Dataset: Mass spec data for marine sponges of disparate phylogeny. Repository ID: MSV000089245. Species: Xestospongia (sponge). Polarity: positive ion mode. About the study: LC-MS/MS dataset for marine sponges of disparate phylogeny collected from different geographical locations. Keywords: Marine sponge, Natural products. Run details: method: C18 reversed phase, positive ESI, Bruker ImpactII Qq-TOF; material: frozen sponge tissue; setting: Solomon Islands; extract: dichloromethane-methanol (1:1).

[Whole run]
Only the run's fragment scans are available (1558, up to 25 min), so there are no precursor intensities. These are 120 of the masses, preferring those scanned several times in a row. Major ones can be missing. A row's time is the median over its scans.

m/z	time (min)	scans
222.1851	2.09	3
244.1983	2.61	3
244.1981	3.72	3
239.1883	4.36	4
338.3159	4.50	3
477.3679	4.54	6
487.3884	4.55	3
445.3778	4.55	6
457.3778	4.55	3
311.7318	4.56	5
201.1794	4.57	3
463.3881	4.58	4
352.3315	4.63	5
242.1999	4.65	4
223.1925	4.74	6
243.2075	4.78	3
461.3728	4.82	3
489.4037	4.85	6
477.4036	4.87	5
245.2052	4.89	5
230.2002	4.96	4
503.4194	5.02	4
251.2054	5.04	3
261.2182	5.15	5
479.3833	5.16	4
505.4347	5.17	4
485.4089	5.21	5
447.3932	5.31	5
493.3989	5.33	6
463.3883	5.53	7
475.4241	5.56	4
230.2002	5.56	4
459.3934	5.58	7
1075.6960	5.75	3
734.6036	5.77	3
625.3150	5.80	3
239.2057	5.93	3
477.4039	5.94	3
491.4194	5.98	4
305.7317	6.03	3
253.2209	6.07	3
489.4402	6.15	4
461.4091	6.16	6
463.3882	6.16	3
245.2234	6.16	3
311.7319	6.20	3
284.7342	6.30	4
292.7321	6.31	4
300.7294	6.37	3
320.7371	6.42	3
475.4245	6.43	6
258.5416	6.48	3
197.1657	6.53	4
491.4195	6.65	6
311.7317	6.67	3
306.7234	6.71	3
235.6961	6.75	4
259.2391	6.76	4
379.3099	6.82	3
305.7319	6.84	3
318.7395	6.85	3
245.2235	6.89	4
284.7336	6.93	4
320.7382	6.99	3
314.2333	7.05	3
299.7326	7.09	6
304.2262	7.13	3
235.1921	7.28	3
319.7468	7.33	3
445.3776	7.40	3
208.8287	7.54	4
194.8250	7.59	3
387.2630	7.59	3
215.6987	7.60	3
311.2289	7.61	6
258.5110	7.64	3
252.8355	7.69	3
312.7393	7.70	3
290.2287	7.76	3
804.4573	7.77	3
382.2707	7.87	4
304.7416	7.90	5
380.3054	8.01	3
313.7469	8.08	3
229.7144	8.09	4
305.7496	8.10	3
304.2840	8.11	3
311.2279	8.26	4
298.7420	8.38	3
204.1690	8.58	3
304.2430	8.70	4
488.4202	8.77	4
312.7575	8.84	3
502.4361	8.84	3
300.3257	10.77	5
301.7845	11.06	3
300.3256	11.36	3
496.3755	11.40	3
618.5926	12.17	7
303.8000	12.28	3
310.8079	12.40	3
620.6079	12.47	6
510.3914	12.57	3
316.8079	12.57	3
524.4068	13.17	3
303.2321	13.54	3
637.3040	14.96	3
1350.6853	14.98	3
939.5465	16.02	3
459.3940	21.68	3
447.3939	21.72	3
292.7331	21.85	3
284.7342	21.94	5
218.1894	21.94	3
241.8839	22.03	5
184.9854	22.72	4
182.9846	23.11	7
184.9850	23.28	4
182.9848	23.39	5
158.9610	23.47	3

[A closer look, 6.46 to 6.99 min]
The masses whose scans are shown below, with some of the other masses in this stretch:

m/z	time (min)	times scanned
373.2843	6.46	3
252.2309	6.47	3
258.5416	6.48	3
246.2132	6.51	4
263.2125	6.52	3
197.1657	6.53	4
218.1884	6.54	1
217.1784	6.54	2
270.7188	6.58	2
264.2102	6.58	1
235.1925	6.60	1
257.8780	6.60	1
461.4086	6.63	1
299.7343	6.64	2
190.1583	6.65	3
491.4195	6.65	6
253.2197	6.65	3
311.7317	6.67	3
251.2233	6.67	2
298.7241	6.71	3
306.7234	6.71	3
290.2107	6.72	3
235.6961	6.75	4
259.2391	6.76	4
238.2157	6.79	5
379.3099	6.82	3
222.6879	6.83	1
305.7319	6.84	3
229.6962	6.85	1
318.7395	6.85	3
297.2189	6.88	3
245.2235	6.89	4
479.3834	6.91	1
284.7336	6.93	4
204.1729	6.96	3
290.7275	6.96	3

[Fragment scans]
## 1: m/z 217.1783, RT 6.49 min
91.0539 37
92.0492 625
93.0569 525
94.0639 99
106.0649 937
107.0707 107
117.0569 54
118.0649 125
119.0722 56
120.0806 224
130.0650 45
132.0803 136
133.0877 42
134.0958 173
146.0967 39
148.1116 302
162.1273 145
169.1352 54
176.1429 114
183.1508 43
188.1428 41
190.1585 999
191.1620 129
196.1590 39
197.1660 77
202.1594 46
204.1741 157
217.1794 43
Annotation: Ion formula C15H22N+; adduct and structure open. What was isolated is the M+1 isotope of that ion. Confidence 0.90.

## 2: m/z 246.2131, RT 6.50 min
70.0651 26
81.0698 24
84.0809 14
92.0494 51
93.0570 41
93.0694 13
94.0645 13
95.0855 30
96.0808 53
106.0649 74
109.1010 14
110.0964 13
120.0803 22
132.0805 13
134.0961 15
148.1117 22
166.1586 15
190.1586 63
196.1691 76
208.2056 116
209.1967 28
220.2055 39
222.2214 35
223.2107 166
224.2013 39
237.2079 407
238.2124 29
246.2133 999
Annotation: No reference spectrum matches. No confident formula.

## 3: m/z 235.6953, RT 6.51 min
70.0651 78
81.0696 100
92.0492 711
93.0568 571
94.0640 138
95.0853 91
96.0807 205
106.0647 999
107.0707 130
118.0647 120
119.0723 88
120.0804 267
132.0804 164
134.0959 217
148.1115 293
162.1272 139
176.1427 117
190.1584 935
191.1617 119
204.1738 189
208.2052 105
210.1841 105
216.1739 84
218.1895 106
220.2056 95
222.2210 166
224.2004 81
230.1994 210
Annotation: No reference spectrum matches. No confident formula.

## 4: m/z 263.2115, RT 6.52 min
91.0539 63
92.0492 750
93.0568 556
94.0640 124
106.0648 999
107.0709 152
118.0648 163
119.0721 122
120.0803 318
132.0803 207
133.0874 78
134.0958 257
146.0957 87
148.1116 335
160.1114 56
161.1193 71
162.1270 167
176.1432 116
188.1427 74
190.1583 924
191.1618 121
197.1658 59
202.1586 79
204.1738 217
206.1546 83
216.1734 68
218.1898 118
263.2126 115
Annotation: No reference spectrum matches. Tentative formulas, best first: C16H27N2O+, score 0.46. Losses from the precursor: CH3NO to 218.1898. Small ions: 148.1116 C10H14N+, 132.0803 C9H10N+, 118.0648 C8H8N+, 106.0648 C7H8N+, 92.0492 C6H6N+, 91.0539 C7H7+.

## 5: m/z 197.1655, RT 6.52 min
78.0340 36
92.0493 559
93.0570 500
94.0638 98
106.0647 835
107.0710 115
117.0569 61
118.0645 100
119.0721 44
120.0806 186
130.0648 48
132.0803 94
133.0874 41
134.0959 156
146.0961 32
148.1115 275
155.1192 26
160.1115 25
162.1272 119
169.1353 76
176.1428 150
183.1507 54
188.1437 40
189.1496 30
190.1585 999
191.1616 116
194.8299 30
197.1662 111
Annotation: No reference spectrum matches. No confident formula. Losses from the precursor: H2O + NH3 to 162.1272.

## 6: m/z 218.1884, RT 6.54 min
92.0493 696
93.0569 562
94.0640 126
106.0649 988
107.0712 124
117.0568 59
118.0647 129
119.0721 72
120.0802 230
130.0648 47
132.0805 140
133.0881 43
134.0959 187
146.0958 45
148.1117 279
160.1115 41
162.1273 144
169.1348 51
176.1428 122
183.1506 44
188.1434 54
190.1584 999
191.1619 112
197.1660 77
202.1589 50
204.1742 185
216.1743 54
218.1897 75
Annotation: Likely formula C15H23N ([M+H]+, ion C15H24N+). Confidence 0.86.
Fragment ions:
- 92.0493 C6H6N+
- 94.0640 C6H8N+
- 106.0649 C7H8N+
- 118.0647 C8H8N+
- 132.0805 C9H10N+
- 134.0959 C9H12N+
- 146.0958 C10H12N+
- 148.1117 C10H14N+
- 160.1115 C11H14N+
- 162.1273 C11H16N+
- 176.1428 C12H18N+
- 188.1434 C13H18N+
- 202.1589 C14H20N+
- 204.1742 C14H22N+
- 218.1897 C15H24N+ precursor

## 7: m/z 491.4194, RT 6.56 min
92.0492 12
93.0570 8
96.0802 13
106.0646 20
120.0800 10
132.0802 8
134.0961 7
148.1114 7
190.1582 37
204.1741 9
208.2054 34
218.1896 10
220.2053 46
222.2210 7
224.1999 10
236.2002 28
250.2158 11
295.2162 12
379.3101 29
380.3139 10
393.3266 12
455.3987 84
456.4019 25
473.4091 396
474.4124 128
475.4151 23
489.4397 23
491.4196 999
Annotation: Likely formula C30H54N2O3 ([M+H]+, ion C30H55N2O3+). Confidence 0.79.
Fragment ions:
- 106.0646 C7H8N+
- 208.2054 C14H26N+
- 220.2053 C15H26N+
- 236.2002 C15H26NO+
- 455.3987 C30H51N2O+
- 473.4091 C30H53N2O2+
- 491.4196 C30H55N2O3+ precursor

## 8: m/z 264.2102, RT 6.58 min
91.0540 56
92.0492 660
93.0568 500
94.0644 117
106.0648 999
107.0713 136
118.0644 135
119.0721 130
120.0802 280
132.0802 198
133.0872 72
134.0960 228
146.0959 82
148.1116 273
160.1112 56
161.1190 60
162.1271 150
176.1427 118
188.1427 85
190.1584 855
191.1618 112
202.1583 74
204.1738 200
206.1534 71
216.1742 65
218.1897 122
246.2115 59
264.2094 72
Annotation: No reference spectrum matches. No confident formula.

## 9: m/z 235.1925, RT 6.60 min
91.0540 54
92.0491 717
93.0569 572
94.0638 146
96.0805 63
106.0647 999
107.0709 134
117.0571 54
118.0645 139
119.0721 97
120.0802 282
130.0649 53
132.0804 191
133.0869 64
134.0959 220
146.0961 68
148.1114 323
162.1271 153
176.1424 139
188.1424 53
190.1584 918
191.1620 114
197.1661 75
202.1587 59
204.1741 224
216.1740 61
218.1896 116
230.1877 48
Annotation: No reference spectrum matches. No confident formula. Small ions: 146.0961 C10H12N+, 134.0959 C9H12N+, 132.0804 C9H10N+, 106.0647 C7H8N+, 96.0805 C6H10N+, 92.0491 C6H6N+.

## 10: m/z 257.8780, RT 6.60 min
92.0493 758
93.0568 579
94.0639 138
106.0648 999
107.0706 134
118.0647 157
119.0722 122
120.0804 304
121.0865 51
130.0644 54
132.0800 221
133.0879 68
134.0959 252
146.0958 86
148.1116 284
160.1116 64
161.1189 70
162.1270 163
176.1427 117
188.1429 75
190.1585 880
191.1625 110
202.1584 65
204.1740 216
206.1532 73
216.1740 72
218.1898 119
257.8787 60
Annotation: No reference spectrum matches. No confident formula.

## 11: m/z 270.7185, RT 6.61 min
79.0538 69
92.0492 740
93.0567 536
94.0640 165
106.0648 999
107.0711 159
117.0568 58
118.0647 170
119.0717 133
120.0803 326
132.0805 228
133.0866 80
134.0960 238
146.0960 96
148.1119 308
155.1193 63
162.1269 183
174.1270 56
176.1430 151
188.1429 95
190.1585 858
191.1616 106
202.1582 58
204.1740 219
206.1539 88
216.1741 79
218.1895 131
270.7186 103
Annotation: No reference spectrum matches. No confident formula.

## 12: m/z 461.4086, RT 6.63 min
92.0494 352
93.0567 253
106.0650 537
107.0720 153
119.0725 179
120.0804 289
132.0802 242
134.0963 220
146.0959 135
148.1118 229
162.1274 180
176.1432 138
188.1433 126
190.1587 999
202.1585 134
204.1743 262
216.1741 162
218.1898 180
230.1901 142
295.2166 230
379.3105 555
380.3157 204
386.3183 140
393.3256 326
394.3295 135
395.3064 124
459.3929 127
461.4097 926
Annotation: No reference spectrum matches. No confident formula. Small ions: 162.1274 C11H16N+, 148.1118 C10H14N+, 146.0959 C10H12N+, 134.0963 C9H12N+, 106.0650 C7H8N+, 92.0494 C6H6N+.

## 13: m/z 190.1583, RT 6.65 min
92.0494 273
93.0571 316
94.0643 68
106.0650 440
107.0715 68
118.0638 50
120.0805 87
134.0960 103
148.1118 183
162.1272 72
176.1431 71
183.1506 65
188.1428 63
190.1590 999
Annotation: Likely formula C13H19N ([M+H]+, ion C13H20N+). Confidence 0.73.
Fragment ions:
- 92.0494 C6H6N+
- 94.0643 C6H8N+
- 106.0650 C7H8N+
- 118.0638 C8H8N+
- 134.0960 C9H12N+
- 148.1118 C10H14N+
- 162.1272 C11H16N+
- 176.1431 C12H18N+
Candidates for C13H19N [M+H]+, with the chance of each:
- 3-oct-7-enylpyridine, C=CCCCCCCc1cccnc1 (32%)
- 2-oct-7-enylpyridine, C=CCCCCCCc1ccccn1 (7%)
- 3-(5-cyclopropylpentyl)pyridine, c1cncc(CCCCCC2CC2)c1 (3%)
- none of these (58%)

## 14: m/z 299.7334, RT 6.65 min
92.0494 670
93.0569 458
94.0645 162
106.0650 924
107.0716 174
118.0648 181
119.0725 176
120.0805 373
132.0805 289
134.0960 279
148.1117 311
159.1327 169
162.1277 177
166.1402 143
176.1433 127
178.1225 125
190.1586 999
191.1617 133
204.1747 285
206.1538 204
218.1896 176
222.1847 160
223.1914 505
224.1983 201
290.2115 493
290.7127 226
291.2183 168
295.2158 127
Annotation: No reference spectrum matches. No confident formula. Small ions: 92.0494 C6H6N+.

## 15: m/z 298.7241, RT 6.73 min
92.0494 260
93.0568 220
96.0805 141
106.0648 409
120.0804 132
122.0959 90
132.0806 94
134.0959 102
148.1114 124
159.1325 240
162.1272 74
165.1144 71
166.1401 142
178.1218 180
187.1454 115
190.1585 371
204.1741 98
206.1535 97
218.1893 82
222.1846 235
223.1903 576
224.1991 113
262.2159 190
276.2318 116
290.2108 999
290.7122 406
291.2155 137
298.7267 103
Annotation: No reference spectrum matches. No confident formula. Small ions: 96.0805 C6H10N+, 92.0494 C6H6N+.

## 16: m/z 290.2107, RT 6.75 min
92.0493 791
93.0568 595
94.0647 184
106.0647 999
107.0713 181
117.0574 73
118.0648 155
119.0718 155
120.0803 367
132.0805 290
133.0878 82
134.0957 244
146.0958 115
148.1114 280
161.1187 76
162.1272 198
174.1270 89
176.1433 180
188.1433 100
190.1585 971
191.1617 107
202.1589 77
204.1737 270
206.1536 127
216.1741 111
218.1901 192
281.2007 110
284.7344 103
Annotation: Ion formula C18H28NO2+; adduct and structure open. Confidence 0.99.
Fragment ions:
- 92.0493 C6H6N+
- 94.0647 C6H8N+
- 106.0647 C7H8N+
- 118.0648 C8H8N+
- 132.0805 C9H10N+
- 134.0957 C9H12N+
- 146.0958 C10H12N+
- 148.1114 C10H14N+
- 162.1272 C11H16N+
- 174.1270 C12H16N+
- 176.1433 C12H18N+
- 188.1433 C13H18N+
- 202.1589 C14H20N+
- 204.1737 C14H22N+
- 206.1536 C13H20NO+
- 216.1741 C15H22N+
- 218.1901 C15H24N+

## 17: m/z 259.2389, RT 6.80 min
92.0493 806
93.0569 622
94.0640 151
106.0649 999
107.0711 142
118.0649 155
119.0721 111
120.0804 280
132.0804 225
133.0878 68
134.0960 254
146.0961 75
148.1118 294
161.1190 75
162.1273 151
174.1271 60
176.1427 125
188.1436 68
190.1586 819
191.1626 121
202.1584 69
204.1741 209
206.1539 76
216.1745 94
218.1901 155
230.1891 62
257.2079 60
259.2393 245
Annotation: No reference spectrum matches. No confident formula.

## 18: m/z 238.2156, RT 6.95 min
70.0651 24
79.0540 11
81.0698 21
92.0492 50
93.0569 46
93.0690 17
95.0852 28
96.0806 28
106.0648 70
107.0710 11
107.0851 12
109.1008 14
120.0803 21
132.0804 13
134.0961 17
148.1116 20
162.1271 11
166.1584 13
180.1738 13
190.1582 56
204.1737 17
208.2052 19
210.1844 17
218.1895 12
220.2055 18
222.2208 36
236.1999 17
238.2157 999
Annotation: Ion formula C15H28NO+; adduct and structure open. A better scan would help confirm this. Confidence 0.93.
Fragment ions:
- 70.0651 C4H8N+
- 79.0540 C6H7+
- 81.0698 C6H9+
- 92.0492 C6H6N+
- 93.0690 C7H9+
- 95.0852 C7H11+
- 96.0806 C6H10N+
- 106.0648 C7H8N+
- 107.0851 C8H11+
- 109.1008 C8H13+
- 166.1584 C11H20N+
- 180.1738 C12H22N+
- 204.1737 C14H22N+
- 208.2052 C14H26N+
- 210.1844 C13H24NO+
- 220.2055 C15H26N+
- 238.2157 C15H28NO+ precursor

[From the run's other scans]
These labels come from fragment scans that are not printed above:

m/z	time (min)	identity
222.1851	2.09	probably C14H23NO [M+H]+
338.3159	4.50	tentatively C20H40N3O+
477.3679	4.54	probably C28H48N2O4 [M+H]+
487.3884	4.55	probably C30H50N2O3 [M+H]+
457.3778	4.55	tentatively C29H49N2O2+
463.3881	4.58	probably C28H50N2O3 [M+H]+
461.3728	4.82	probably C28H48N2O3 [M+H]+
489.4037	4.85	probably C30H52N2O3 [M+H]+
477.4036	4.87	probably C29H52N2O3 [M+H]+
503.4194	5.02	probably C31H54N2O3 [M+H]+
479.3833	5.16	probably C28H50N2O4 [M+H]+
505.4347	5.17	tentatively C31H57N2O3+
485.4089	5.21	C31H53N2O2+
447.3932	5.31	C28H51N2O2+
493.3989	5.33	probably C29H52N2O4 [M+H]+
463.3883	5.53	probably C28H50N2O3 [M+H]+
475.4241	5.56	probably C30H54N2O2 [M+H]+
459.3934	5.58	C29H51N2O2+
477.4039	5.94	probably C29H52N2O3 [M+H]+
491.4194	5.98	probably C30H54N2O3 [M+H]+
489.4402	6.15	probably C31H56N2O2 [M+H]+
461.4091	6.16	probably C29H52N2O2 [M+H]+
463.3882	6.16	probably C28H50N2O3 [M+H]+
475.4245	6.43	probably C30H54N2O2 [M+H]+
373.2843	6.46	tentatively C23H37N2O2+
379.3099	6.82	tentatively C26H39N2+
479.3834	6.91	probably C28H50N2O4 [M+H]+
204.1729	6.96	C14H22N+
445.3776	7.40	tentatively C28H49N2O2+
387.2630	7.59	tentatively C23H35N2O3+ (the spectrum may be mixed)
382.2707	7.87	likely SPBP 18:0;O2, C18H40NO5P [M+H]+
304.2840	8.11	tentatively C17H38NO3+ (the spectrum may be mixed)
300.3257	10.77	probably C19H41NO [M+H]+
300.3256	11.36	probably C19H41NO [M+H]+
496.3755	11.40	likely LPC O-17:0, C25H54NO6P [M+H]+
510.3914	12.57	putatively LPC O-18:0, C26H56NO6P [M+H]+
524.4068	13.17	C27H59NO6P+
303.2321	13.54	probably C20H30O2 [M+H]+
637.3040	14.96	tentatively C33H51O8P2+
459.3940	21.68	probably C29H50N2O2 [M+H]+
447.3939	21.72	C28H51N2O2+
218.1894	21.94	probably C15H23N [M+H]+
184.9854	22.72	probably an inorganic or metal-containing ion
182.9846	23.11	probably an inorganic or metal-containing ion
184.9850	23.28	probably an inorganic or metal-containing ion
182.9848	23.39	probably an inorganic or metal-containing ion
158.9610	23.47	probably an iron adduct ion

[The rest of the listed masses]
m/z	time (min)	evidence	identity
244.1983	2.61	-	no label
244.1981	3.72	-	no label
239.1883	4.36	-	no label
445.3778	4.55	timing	probably [M+H-H2O]+ of the molecule that gives 463.3881 (C28H50N2O3)
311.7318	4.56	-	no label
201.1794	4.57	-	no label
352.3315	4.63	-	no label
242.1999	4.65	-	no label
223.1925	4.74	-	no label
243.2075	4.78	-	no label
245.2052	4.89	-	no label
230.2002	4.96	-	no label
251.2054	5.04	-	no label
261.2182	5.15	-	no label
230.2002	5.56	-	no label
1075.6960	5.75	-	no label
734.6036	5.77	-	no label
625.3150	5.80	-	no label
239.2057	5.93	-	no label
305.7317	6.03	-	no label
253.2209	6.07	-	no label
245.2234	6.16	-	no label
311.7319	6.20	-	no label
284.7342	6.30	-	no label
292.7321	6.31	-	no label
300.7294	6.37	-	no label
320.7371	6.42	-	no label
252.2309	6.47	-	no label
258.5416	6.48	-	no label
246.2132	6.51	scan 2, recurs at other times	no label (perhaps background, or a peak's tail)
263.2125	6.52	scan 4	no label
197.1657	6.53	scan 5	no label
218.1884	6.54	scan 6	probably C15H23N [M+H]+
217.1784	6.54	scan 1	perhaps an isotope peak of C15H22N+
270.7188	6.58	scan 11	no label
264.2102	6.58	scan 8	no label
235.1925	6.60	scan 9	no label
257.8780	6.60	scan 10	no label
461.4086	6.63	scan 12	no label
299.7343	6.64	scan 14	no label
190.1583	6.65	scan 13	probably C13H19N [M+H]+
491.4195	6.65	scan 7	probably C30H54N2O3 [M+H]+
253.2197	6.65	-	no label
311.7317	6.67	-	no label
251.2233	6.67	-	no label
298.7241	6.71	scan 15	no label
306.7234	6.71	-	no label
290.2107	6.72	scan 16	C18H28NO2+
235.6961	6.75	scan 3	no label
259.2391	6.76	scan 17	no label
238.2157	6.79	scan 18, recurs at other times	probably C15H28NO+ (perhaps background, or a peak's tail)
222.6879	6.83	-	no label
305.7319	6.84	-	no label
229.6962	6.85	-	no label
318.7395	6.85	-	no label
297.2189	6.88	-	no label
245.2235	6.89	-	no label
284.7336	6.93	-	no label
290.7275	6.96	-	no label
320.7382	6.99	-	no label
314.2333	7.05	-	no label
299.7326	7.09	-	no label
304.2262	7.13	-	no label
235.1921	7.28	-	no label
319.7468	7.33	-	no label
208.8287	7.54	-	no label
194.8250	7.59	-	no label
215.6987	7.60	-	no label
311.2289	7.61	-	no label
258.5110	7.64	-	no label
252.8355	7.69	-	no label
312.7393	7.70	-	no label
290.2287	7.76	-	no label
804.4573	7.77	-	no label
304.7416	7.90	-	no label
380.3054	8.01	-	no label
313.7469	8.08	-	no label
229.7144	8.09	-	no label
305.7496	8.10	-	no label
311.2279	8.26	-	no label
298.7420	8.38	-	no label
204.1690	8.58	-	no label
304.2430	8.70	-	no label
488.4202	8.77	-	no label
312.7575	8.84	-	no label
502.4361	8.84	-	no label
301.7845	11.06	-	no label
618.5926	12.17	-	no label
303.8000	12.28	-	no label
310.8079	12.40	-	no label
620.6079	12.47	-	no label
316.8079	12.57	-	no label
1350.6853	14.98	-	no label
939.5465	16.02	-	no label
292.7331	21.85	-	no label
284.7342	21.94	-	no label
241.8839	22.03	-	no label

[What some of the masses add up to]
- At 4.58 min, 2 masses probably come from one molecule, C28H50N2O3: 463.3881 [M+H]+ and 445.3778 [M+H-H2O]+.